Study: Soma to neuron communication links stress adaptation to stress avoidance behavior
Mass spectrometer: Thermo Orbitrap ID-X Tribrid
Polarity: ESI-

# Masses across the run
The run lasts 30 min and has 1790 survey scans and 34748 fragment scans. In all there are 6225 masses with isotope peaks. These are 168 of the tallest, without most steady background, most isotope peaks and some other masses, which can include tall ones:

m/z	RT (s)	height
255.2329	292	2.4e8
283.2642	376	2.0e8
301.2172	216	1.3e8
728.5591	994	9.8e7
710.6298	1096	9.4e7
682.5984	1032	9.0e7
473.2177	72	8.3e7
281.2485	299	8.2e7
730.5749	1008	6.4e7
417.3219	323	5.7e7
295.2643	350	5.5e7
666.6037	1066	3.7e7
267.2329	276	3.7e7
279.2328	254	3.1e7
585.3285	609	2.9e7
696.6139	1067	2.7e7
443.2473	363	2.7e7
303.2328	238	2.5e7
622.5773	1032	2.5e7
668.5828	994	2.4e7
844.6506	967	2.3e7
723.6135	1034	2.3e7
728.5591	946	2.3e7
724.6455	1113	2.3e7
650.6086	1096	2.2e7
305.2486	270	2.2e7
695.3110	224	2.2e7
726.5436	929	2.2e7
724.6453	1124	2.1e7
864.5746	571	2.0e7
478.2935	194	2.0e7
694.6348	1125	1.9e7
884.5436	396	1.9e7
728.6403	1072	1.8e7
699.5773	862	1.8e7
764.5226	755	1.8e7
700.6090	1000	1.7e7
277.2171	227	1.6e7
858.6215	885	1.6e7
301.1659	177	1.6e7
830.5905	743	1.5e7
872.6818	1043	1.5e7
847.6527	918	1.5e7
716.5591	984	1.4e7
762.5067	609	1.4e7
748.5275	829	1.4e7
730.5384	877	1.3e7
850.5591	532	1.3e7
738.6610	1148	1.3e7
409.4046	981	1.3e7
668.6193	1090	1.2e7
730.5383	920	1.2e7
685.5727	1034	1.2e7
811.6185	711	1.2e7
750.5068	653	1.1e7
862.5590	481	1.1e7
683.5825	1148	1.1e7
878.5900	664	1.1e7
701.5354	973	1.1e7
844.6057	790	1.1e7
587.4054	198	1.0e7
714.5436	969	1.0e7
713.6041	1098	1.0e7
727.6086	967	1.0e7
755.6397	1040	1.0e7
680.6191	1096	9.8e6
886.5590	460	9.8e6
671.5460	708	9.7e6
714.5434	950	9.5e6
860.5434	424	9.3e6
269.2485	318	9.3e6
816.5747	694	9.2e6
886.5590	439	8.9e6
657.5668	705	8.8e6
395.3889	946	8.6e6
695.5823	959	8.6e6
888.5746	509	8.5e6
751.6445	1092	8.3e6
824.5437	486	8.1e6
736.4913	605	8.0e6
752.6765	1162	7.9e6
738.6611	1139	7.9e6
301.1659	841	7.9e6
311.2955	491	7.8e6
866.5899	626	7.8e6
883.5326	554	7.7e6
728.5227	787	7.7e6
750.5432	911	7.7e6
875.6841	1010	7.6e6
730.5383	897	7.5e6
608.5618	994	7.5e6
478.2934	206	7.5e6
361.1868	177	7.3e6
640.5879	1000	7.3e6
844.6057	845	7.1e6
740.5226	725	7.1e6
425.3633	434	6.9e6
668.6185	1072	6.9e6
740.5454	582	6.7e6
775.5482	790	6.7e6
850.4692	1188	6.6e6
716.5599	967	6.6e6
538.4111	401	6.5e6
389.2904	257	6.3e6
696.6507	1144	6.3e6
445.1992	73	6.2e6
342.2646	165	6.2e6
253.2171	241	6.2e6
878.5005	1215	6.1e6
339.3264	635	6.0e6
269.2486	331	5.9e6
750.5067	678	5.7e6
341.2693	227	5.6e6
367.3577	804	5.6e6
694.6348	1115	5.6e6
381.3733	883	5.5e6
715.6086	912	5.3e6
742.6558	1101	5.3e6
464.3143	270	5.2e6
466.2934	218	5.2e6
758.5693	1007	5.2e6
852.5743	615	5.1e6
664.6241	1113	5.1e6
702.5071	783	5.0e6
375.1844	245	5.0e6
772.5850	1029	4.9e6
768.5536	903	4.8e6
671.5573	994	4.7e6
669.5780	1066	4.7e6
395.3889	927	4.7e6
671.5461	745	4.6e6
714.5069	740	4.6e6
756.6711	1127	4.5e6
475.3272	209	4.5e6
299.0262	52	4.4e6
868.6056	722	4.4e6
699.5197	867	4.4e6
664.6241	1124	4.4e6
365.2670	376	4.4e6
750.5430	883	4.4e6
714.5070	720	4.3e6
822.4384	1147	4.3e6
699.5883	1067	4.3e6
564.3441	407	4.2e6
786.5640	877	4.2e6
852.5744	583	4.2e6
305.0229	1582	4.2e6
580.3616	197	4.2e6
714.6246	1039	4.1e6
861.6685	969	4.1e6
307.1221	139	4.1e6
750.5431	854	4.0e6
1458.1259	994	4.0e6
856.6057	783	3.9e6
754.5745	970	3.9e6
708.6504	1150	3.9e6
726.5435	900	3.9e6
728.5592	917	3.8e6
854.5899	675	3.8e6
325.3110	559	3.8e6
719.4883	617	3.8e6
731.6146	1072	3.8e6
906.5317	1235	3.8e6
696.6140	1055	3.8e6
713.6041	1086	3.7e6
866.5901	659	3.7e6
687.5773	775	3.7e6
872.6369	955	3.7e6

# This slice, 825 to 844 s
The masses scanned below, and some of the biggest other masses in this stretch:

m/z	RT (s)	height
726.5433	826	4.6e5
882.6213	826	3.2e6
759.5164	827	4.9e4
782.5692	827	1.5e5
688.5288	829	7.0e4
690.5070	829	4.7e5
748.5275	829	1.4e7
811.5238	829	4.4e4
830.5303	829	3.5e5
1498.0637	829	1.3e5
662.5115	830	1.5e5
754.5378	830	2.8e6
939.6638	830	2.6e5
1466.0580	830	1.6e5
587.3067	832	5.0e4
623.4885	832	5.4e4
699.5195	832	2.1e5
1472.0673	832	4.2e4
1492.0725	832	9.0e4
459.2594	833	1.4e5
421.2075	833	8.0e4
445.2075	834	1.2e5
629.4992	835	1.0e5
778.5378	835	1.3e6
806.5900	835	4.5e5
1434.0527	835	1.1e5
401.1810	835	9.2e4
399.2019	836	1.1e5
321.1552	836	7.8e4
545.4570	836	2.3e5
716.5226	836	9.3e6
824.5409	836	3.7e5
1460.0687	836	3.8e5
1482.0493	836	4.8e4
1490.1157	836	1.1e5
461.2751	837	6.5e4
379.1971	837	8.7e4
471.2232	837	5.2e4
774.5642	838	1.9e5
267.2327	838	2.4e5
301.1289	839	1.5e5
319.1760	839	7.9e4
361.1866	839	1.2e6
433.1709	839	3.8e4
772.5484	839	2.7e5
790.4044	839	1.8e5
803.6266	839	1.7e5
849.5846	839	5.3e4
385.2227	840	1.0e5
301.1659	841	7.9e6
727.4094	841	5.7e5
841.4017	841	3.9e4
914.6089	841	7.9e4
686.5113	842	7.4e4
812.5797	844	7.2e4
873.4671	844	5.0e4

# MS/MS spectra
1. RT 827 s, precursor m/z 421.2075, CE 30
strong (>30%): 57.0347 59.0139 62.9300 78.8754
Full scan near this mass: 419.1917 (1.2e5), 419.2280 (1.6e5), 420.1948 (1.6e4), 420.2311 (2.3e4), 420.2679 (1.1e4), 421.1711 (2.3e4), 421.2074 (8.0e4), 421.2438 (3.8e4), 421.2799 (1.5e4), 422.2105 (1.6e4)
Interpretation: The ion is C19H33O10-.
Peak formulas, by exact mass: 57.0347: C3H5O-; 59.0139: C2H3O2-

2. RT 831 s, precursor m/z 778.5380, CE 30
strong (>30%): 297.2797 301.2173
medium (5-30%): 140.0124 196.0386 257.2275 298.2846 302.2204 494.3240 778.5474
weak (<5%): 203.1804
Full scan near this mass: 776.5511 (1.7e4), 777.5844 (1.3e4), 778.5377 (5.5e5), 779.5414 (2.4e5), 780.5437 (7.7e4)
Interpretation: [M-H]- of PE 19:0_20:5, C44H78NO8P (rule-based lipid annotation).
Peak formulas, by exact mass: 140.0124: C2H7NO4P-; 196.0386: C5H11NO5P-; 257.2275: C19H29-; 297.2797: C19H37O2-; 301.2173: C20H29O2-; 494.3240: C24H49NO7P-; 778.5474: C44H77NO8P- (precursor)

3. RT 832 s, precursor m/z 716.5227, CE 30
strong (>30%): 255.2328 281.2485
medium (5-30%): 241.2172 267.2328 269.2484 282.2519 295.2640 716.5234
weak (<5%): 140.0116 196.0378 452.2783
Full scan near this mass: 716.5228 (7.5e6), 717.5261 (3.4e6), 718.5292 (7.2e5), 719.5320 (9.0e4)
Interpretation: Fragments are those of a phosphatidylethanolamine. Mass fits PE 16:0_18:1, C39H76NO8P, as [M-H]-.
Peak formulas, by exact mass: 140.0116: C2H7NO4P-; 241.2172: C15H29O2-; 255.2328: C16H31O2-; 267.2328: C17H31O2-; 269.2484: C17H33O2-; 281.2485: C18H33O2-; 295.2640: C19H35O2-; 452.2783: C21H43NO7P-; 716.5234: C39H75NO8P- (precursor)

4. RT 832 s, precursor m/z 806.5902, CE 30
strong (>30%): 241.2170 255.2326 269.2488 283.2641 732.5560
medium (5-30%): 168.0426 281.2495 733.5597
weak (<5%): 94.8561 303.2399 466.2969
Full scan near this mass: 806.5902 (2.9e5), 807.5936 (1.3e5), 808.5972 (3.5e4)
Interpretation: phosphatidylcholine; PC 33:0; C41H82NO8P; [M+CH3COO]-.
Peak formulas, by exact mass: 168.0426: C4H11NO4P-; 241.2170: C15H29O2-; 255.2326: C16H31O2-; 269.2488: C17H33O2-; 281.2495: C18H33O2-; 283.2641: C18H35O2-; 732.5560: C40H79NO8P-

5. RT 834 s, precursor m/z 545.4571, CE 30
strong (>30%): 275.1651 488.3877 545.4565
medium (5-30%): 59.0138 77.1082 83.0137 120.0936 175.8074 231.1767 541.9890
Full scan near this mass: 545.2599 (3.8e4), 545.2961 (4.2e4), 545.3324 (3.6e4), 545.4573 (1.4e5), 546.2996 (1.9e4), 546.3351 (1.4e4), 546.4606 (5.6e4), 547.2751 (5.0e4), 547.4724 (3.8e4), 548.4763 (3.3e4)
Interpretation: Likely formula C35H62O4 ([M-H]-, ion C35H61O4-).
Peak formulas, by exact mass: 59.0138: C2H3O2-; 83.0137: C4H3O2-; 275.1651: C17H23O3-; 488.3877: C31H52O4-•; 545.4565: C35H61O4- (precursor)

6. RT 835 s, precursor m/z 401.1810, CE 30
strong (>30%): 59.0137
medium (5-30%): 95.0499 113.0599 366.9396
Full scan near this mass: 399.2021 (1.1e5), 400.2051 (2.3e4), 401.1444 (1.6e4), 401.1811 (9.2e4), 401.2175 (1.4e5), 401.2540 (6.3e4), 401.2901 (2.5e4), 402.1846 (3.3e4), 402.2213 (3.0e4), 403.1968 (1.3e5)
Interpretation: The ion is C19H29O9-.
Peak formulas, by exact mass: 59.0137: C2H3O2-; 95.0499: C6H7O-; 113.0599: C6H9O2-

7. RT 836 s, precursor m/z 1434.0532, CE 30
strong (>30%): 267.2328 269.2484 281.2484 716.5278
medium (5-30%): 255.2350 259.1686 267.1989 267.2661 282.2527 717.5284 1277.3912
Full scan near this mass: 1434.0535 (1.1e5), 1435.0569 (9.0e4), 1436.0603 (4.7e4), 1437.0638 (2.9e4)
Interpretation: Comes out with scan 3, and the two masses fit one molecule, C39H76NO8P, as [M-H]- there and [2M-H]- here. Lipid PE 34:1 (C39H76NO8P, [2M-H]-); chains and positions are not fixed. This ion alone may not settle the call.
Peak formulas, by exact mass: 267.2328: C17H31O2-; 269.2484: C17H33O2-; 281.2484: C18H33O2-

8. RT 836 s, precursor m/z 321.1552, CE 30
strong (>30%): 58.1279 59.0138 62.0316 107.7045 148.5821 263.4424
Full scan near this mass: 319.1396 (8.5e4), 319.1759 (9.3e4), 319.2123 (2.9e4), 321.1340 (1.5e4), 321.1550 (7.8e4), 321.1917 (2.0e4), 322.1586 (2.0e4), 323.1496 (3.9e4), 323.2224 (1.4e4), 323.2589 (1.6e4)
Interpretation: Ion formula probably C14H25O8-. Much of the strong signal is not assigned to this ion.

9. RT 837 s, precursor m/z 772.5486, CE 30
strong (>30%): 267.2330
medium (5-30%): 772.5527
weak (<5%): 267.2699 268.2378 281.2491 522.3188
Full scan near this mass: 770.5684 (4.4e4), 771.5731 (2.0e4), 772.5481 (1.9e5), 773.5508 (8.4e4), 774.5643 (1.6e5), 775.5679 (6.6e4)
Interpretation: Ion formula probably C42H79NO9P-.
Peak formulas, by exact mass: 267.2330: C17H31O2-; 267.2699: C18H35O-; 281.2491: C18H33O2-; 522.3188: C25H49NO8P-; 772.5527: C42H79NO9P- (precursor)

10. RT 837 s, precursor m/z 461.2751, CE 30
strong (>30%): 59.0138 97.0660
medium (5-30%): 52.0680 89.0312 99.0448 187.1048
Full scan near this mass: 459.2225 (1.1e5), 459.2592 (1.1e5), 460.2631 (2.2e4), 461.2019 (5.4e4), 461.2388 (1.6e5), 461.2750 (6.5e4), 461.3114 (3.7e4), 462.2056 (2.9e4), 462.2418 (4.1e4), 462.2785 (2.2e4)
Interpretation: Ranked ion formulas (unconfirmed): C23H41O9-, score 0.84. Under C23H41O9-: fragment formulas: 99.0448 C5H7O2-, 97.0660 C6H9O-, 59.0138 C2H3O2-. The spectrum may be mixed.

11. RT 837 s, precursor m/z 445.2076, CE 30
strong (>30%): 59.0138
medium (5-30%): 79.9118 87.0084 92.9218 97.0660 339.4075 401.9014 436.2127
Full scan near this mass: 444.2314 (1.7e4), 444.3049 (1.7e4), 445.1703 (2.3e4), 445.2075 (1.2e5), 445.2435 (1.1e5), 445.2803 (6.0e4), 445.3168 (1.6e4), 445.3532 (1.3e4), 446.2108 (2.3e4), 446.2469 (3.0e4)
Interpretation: Ion formula probably C21H33O10-. A better scan would help confirm this. The spectrum may be mixed.
Peak formulas, by exact mass: 59.0138: C2H3O2-; 87.0084: C3H3O3-; 97.0660: C6H9O-

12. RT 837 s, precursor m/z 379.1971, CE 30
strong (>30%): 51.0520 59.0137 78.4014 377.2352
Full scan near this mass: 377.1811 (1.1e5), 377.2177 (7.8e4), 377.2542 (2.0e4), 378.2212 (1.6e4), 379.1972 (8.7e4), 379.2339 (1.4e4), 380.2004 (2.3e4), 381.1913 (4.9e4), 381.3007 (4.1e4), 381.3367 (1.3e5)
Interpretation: Ion formula probably C17H31O9-. A better scan would help confirm this. Much of the strong signal is not assigned to this ion.

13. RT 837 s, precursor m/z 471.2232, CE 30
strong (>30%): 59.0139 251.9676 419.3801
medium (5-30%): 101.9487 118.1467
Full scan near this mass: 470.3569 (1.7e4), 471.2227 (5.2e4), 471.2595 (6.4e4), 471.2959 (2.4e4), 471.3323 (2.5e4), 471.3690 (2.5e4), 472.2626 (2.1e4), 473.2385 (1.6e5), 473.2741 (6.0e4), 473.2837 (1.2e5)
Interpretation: Ion formula probably C23H35O10-. This ion alone may not settle the call. Much of the strong signal is not assigned to this ion. The spectrum may be mixed.

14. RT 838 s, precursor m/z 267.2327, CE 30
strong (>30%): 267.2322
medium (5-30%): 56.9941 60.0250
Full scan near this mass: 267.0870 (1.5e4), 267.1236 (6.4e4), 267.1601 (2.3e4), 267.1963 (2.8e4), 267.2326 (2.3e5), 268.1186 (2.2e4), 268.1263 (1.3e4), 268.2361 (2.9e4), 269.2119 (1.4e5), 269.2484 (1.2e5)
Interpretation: The ion is C17H31O2-. May be an in-source fragment.

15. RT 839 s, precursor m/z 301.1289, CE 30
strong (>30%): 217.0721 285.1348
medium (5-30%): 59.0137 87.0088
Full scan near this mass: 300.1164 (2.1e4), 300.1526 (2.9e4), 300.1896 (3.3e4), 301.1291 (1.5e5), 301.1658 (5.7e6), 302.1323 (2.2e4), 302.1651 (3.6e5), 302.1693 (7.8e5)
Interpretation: Ion formula probably C14H21O7-. A better scan would help confirm this. The spectrum may be mixed.
Peak formulas, by exact mass: 59.0137: C2H3O2-; 87.0088: C3H3O3-; 217.0721: C9H13O6-

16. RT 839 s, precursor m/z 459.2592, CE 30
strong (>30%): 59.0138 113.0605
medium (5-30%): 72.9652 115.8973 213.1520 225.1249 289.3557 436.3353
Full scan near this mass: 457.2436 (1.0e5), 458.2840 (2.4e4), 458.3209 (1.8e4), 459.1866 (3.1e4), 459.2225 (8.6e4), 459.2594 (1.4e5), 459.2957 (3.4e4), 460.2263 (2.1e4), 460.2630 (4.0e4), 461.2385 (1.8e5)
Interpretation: Ion formula probably C23H39O9-. The spectrum may be mixed.
Peak formulas, by exact mass: 59.0138: C2H3O2-; 113.0605: C6H9O2-

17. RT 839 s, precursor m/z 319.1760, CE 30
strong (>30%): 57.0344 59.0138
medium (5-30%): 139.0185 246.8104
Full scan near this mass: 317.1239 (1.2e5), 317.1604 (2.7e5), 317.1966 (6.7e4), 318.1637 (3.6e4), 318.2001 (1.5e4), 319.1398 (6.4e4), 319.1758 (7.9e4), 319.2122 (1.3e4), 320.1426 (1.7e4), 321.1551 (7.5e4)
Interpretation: Ion formula probably C15H27O7-.
Peak formulas, by exact mass: 57.0344: C3H5O-; 59.0138: C2H3O2-

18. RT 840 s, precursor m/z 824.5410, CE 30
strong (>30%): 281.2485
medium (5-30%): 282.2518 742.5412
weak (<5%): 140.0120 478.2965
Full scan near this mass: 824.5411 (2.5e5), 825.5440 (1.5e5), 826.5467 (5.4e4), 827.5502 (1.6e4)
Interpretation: Elutes with scan 2, and the two masses fit one molecule, C44H78NO8P, as [M-H]- there and [M+HCOO]- here. Going by this scan only: Ion formula probably C43H80NNaO10P-. This ion alone may not settle the call.
Peak formulas, by exact mass: 281.2485: C18H33O2-

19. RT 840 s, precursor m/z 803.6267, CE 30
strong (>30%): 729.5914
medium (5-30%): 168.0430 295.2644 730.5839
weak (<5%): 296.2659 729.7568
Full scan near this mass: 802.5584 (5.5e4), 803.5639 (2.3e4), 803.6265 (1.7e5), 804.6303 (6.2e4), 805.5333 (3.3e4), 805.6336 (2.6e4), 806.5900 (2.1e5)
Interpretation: Likely formula C42H85N2O6P ([M+CH3COO]-, ion C44H88N2O8P-). Class: Sphingolipids.
Peak formulas, by exact mass: 168.0430: C4H11NO4P-; 295.2644: C19H35O2-; 729.5914: C41H82N2O6P-

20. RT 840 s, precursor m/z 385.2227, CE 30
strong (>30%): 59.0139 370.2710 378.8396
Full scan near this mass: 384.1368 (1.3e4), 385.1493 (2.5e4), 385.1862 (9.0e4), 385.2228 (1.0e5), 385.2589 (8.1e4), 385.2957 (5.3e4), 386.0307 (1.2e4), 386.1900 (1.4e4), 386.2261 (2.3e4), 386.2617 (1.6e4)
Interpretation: Ion formula probably C20H33O7-. The spectrum may be mixed.
Peak formulas, by exact mass: 59.0139: C2H3O2-

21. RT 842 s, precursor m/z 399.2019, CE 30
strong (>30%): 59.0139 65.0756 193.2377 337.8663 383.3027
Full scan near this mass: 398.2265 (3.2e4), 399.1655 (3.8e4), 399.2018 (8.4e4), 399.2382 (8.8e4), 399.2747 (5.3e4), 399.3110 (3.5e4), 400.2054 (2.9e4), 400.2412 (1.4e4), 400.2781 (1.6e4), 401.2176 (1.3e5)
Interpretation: Ion formula probably C20H31O8-. Much of the strong signal is not assigned to this ion. The spectrum may be mixed.

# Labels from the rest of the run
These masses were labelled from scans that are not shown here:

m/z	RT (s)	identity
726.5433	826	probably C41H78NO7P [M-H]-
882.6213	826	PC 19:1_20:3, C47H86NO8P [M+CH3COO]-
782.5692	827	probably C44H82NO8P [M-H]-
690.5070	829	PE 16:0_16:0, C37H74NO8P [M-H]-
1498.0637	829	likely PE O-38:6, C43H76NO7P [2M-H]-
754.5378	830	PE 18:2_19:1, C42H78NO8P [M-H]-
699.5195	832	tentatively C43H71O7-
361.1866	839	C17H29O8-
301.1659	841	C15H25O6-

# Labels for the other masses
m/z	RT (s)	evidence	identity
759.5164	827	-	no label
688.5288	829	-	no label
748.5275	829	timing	probably [M-H]- of the molecule that gives 1498.0637 (likely PE O-38:6)
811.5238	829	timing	probably [M+NO3]- of the molecule that gives 1498.0637 (likely PE O-38:6)
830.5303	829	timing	probably [M-H+CH3COONa]- of the molecule that gives 1498.0637 (likely PE O-38:6)
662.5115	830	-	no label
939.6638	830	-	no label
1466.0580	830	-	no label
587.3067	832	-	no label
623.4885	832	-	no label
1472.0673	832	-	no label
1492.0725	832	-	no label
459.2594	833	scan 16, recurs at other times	tentatively C23H39O9- (the spectrum may be mixed) (perhaps background, or a peak's tail)
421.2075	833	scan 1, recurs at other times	C19H33O10- (perhaps background, or a peak's tail)
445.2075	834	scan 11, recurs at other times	tentatively C21H33O10- (the spectrum may be mixed) (perhaps background, or a peak's tail)
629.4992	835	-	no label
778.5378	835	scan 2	PE 19:0_20:5, C44H78NO8P [M-H]-
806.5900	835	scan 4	PC 33:0, C41H82NO8P [M+CH3COO]-
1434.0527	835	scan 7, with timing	probably [2M-H]- of the molecule that gives 716.5226 (PE 16:0_18:1)
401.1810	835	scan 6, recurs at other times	C19H29O9- (perhaps background, or a peak's tail)
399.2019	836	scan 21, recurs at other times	tentatively C20H31O8- (the spectrum may be mixed) (perhaps background, or a peak's tail)
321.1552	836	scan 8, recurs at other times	tentatively C14H25O8- (the spectrum may be mixed) (perhaps background, or a peak's tail)
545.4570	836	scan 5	probably C35H62O4 [M-H]-
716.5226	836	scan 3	PE 16:0_18:1, C39H76NO8P [M-H]-
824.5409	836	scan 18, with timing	tentatively C43H80NNaO10P-, though it may just be [M+HCOO]- of the molecule that gives 778.5378 (PE 19:0_20:5)
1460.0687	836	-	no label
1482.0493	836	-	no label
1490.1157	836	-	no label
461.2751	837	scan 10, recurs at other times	no label (perhaps background, or a peak's tail)
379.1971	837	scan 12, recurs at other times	tentatively C17H31O9- (the spectrum may be mixed) (perhaps background, or a peak's tail)
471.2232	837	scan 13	tentatively C23H35O10- (the spectrum may be mixed)
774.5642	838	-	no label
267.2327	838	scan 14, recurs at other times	probably C17H31O2- (perhaps background, or a peak's tail)
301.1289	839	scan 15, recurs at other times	tentatively C14H21O7- (the spectrum may be mixed) (perhaps background, or a peak's tail)
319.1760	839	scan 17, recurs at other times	tentatively C15H27O7- (perhaps background, or a peak's tail)
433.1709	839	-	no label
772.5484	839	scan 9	tentatively C42H79NO9P-
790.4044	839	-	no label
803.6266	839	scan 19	probably C42H85N2O6P [M+CH3COO]-
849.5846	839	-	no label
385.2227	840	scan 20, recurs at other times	tentatively C20H33O7- (the spectrum may be mixed) (perhaps background, or a peak's tail)
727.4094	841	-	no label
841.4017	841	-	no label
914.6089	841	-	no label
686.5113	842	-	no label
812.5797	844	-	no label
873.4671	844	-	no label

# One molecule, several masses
- At 829 s, 4 masses probably come from one molecule, likely PE O-38:6 (C43H76NO7P): 1498.0637 [2M-H]-, 748.5275 [M-H]-, 811.5238 [M+NO3]- and 830.5303 [M-H+CH3COONa]-.
- At 836 s, 2 masses probably come from one molecule, PE 16:0_18:1 (C39H76NO8P): 716.5226 [M-H]- and 1434.0527 [2M-H]-.